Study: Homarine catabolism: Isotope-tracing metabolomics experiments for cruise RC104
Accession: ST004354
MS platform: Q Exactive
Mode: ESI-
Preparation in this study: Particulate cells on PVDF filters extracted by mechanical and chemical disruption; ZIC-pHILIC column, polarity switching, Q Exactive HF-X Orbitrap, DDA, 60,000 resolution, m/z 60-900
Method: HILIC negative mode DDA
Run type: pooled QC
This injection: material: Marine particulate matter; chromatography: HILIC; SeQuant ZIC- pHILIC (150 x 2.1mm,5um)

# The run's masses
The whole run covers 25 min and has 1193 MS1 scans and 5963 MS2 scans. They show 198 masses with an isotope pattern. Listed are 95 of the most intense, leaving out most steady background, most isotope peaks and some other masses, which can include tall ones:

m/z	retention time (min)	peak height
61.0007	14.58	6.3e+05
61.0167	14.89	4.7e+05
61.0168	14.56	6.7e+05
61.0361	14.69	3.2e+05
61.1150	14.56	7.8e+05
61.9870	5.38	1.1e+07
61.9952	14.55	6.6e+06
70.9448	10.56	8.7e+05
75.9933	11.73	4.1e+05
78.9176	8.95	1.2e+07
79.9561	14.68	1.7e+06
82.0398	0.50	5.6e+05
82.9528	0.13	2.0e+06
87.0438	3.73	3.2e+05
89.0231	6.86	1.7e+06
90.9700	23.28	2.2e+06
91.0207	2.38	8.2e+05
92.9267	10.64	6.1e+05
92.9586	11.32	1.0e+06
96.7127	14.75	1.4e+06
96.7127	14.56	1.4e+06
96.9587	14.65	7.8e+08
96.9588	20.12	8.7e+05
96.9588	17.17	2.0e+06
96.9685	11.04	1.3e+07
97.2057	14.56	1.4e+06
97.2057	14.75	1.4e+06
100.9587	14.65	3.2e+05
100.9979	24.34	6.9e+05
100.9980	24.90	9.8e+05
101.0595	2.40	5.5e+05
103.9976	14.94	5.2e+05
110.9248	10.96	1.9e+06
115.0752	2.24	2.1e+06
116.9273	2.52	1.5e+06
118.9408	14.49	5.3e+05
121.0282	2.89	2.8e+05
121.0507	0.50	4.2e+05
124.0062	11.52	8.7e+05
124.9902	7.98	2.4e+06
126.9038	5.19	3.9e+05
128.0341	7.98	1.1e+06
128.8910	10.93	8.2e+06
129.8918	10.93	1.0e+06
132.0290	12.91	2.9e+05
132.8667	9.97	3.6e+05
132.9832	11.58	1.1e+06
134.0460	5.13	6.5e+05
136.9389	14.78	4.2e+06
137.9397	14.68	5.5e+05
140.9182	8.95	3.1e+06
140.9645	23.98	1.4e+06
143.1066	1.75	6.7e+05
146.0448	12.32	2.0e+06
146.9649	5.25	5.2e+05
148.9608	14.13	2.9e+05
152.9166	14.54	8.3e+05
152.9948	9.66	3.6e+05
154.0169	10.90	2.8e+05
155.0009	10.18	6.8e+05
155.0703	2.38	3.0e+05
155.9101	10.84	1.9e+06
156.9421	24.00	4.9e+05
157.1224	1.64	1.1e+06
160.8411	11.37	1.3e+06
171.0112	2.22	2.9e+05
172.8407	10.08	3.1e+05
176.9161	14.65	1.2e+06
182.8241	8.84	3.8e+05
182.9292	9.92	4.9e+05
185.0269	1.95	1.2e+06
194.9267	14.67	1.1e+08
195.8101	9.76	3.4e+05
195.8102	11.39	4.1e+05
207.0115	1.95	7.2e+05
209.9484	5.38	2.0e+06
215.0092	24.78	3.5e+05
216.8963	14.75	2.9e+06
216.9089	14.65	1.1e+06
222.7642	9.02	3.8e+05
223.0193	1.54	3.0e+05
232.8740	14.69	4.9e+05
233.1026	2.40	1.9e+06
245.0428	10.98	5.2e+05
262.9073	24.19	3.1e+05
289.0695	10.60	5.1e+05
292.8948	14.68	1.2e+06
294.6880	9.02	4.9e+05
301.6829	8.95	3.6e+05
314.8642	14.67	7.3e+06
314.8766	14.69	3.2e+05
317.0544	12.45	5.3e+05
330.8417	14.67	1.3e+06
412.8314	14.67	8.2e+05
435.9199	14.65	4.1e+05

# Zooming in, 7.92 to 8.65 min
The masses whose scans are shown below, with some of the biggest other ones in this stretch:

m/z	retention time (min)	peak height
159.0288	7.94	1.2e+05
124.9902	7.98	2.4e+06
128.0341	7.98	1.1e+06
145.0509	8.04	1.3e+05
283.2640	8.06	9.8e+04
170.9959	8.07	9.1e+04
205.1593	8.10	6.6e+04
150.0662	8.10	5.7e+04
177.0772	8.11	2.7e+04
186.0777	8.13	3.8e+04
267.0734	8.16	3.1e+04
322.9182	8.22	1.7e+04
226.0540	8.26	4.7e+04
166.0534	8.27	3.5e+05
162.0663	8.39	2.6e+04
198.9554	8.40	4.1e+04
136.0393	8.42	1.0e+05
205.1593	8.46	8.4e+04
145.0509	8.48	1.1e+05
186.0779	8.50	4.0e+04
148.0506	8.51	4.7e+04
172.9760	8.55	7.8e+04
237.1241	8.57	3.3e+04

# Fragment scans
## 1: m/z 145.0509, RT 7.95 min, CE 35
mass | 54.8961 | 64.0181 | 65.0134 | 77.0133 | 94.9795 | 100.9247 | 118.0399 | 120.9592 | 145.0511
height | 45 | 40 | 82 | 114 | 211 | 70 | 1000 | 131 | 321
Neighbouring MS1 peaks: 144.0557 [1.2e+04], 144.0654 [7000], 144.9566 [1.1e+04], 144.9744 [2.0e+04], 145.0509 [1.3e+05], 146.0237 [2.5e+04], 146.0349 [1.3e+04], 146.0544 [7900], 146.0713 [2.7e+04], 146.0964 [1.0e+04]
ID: Best ion formula, uncertain: C6H9O4-. A better scan would help confirm this. Much of the strong signal is not assigned to this ion.

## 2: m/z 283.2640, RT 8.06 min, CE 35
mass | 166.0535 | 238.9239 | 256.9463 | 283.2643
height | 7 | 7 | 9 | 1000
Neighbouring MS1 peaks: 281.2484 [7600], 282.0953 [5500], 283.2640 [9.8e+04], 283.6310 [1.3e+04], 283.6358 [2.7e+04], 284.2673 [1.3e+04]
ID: Ion formula C18H35O2-; adduct and structure open.

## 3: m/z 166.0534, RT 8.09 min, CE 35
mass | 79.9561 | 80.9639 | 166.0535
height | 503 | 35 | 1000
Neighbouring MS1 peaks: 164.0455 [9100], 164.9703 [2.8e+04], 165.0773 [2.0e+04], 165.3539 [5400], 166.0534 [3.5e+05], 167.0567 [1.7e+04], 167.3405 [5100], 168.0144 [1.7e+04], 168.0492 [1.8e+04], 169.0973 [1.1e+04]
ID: Likely inorganic or metal-containing ion. A better scan would help confirm this. Confidence 0.78.

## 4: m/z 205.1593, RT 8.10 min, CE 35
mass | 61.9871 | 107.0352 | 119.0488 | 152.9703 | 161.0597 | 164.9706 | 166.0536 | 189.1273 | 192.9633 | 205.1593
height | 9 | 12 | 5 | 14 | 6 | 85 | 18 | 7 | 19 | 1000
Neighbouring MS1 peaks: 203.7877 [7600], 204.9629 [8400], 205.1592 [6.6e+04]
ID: Best ion formula, uncertain: C14H21O-. A better scan would help confirm this.

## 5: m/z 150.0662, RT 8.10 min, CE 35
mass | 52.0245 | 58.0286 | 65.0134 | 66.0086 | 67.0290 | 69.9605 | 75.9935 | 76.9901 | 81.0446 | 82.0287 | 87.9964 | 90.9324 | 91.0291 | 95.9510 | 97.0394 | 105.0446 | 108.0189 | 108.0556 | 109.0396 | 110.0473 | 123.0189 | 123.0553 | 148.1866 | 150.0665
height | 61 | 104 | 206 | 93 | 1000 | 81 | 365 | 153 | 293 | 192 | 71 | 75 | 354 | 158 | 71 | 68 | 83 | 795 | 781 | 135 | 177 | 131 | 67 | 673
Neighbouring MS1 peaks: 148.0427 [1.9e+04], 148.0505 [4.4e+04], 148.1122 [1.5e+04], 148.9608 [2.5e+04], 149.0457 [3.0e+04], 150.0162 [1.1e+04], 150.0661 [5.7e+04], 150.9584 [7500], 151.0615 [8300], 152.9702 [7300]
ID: Mass differences fit HCN to 123.0553, C2H2O to 108.0556.

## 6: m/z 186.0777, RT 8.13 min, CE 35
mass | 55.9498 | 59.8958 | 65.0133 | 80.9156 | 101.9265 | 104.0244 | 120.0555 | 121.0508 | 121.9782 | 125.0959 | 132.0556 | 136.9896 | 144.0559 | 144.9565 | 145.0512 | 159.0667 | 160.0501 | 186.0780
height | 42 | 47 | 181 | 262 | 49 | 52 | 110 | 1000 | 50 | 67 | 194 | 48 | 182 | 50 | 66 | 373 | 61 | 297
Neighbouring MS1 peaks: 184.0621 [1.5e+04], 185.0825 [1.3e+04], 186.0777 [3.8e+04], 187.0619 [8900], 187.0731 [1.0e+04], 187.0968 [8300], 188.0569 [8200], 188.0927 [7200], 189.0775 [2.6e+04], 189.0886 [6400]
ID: Best ion formula, uncertain: C9H8N5-. A better scan would help confirm this.

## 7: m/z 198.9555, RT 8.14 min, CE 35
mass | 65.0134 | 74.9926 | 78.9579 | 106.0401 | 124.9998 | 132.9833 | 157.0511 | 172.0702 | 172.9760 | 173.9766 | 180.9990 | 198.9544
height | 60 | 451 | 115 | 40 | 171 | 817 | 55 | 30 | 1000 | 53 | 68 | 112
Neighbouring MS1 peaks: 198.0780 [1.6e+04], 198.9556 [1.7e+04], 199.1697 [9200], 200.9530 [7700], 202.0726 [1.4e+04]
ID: Likely inorganic or metal-containing ion. Confidence 0.80.

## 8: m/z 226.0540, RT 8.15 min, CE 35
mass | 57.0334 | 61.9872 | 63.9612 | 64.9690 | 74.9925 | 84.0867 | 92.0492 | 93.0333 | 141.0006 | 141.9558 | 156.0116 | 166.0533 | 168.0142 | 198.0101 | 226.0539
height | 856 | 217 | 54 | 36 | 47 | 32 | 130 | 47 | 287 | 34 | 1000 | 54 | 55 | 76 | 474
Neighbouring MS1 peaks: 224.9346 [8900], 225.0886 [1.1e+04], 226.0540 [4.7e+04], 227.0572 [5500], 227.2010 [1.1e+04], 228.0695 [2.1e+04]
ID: Best ion formula, uncertain: C10H12NO3S-. This spectrum alone may not be enough to confirm it.

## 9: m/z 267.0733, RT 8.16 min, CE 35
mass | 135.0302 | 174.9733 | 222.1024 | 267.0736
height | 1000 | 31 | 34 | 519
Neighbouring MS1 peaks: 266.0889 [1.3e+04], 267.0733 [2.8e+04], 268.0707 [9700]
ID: [M-H]- of C10H12N4O5, probably Inosine, O=c1nc[nH]c2c1ncn2C1OC(CO)C(O)C1O. Confidence 0.73.
Annotated peaks: 135.0302 C4H7O5-; 267.0736 C10H11N4O5- precursor
Possible structures for C10H12N4O5 [M-H]- (probability): Inosine, O=c1nc[nH]c2c1ncn2C1OC(CO)C(O)C1O, p=0.73; Allopurinol riboside, OCC1OC(n2ncc3c(O)ncnc32)C(O)C1O, p=0.09; 2-(hydroxymethyl)-5-(2-hydroxypurin-9-yl)oxolane-3,4-diol, O=c1nc2c(c[nH]1)ncn2C1OC(CO)C(O)C1O, p=0.04; other, p=0.14

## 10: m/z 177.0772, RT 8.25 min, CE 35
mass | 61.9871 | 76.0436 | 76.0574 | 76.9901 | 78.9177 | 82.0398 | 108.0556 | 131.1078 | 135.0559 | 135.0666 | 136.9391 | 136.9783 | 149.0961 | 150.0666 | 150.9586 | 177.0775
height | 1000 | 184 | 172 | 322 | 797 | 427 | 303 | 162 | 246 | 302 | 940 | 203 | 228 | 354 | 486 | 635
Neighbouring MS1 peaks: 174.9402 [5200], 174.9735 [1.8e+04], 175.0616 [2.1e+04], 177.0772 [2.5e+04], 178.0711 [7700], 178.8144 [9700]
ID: Mass differences fit HCN to 150.0666, C2H2O to 135.0666. Fragments with one fitting formula: 135.0666 C5H11O4-.

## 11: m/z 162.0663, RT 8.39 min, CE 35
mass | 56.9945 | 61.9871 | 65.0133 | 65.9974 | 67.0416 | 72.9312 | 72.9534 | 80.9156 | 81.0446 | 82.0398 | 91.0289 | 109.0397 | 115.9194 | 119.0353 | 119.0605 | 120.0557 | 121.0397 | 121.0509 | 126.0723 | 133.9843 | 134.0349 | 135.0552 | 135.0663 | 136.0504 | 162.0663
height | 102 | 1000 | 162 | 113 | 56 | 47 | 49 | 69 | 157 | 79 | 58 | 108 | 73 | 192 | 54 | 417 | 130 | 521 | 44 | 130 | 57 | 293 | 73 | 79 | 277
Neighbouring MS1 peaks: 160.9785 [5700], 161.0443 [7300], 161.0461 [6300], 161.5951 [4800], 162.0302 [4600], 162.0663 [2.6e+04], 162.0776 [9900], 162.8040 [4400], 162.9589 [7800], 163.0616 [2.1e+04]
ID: Mass differences fit HCN to 135.0552, C2H2O to 120.0557. Fragments with one fitting formula: 121.0509 C4H9O4-, 119.0353 C4H7O4-.

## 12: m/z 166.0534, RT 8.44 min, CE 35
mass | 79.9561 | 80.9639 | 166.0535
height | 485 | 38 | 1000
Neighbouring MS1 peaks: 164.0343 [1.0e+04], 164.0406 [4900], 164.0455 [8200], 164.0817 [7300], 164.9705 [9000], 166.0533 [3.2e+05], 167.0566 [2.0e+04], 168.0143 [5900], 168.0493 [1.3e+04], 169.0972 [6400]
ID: Likely inorganic or metal-containing ion. A better scan would help confirm this. Confidence 0.78.

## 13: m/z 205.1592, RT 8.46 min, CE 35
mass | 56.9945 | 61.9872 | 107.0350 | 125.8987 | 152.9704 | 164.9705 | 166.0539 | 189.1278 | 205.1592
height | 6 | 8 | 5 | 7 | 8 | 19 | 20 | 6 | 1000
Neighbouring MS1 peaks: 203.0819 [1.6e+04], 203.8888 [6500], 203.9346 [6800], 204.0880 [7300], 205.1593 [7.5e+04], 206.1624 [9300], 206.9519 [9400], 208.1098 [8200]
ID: Best ion formula, uncertain: C14H21O-. A better scan would help confirm this.

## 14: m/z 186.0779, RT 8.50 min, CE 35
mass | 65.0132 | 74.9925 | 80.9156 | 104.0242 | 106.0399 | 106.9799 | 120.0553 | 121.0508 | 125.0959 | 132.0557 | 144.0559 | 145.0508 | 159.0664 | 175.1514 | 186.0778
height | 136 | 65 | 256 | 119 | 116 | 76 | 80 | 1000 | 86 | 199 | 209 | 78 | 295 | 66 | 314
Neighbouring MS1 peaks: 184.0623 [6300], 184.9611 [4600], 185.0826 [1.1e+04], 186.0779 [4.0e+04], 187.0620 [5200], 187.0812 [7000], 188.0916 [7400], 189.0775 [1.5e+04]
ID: Best ion formula, uncertain: C9H8N5-. A better scan would help confirm this.

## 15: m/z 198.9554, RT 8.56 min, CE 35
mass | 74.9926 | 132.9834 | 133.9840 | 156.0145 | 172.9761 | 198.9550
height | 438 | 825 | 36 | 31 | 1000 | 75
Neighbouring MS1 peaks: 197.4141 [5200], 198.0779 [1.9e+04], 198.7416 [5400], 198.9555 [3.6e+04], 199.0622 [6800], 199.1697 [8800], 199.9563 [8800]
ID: Likely inorganic or metal-containing ion. Confidence 0.80.

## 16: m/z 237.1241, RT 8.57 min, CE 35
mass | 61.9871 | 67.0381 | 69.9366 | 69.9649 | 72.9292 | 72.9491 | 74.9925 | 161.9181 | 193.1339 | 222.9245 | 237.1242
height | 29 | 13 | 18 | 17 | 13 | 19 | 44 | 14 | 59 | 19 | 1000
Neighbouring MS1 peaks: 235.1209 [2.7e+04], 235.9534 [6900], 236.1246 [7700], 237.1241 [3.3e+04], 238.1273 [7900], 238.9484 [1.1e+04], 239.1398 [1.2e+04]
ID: Likely inorganic or metal-containing ion. A better scan would help confirm this. Confidence 0.78.

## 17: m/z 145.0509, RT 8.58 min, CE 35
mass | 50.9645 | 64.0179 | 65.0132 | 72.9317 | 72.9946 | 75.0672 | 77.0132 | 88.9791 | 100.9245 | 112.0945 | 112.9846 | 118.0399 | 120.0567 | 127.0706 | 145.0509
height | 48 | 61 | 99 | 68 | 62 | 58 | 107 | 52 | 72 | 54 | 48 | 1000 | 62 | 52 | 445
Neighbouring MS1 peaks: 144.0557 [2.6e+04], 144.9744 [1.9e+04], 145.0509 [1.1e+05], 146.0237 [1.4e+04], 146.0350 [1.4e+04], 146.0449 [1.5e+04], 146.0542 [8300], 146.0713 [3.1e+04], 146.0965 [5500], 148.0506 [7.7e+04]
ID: Mass differences fit HCN to 118.0399.

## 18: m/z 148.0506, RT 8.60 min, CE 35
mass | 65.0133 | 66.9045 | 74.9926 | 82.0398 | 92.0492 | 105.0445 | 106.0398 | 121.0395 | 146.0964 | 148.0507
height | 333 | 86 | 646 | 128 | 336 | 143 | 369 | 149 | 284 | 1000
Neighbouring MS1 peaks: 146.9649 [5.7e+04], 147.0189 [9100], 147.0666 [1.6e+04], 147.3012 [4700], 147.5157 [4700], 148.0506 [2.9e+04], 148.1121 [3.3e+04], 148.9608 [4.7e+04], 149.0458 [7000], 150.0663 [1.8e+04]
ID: Mass differences fit C2H2O to 106.0398. The spectrum may be mixed.

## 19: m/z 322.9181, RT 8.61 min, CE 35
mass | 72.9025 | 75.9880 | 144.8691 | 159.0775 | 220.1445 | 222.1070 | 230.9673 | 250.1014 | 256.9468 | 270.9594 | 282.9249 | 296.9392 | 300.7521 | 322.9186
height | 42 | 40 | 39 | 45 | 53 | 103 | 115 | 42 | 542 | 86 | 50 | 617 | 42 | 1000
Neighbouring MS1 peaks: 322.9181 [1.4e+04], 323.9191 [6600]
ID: Likely inorganic or metal-containing ion. Confidence 0.80.

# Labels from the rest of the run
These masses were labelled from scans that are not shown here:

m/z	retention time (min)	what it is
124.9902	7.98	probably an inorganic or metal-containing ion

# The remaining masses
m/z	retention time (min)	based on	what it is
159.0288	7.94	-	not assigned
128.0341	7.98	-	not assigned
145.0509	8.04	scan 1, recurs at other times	tentatively C6H9O4- (the spectrum may be mixed) (perhaps background, or a peak's tail)
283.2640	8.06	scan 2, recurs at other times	probably C18H35O2- (perhaps background, or a peak's tail)
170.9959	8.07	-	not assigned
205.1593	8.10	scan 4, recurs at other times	tentatively C14H21O- (perhaps background, or a peak's tail)
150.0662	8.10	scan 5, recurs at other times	not assigned (perhaps background, or a peak's tail)
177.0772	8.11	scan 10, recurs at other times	not assigned (perhaps background, or a peak's tail)
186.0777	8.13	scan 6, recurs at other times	tentatively C9H8N5- (perhaps background, or a peak's tail)
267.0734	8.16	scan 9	likely Inosine, C10H12N4O5 [M-H]-
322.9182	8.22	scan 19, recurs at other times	probably an inorganic or metal-containing ion (perhaps background, or a peak's tail)
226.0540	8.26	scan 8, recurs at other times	tentatively C10H12NO3S- (perhaps background, or a peak's tail)
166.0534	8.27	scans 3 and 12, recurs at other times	probably an inorganic or metal-containing ion (perhaps background, or a peak's tail)
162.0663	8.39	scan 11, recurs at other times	not assigned (perhaps background, or a peak's tail)
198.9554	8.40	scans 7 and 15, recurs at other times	probably an inorganic or metal-containing ion (perhaps background, or a peak's tail)
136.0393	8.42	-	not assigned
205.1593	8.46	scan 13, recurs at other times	tentatively C14H21O- (perhaps background, or a peak's tail)
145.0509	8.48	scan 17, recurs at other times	not assigned (perhaps background, or a peak's tail)
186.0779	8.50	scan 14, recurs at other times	tentatively C9H8N5- (perhaps background, or a peak's tail)
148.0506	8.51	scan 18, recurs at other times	not assigned (perhaps background, or a peak's tail)
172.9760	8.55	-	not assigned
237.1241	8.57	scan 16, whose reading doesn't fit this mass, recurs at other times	not assigned (perhaps background, or a peak's tail)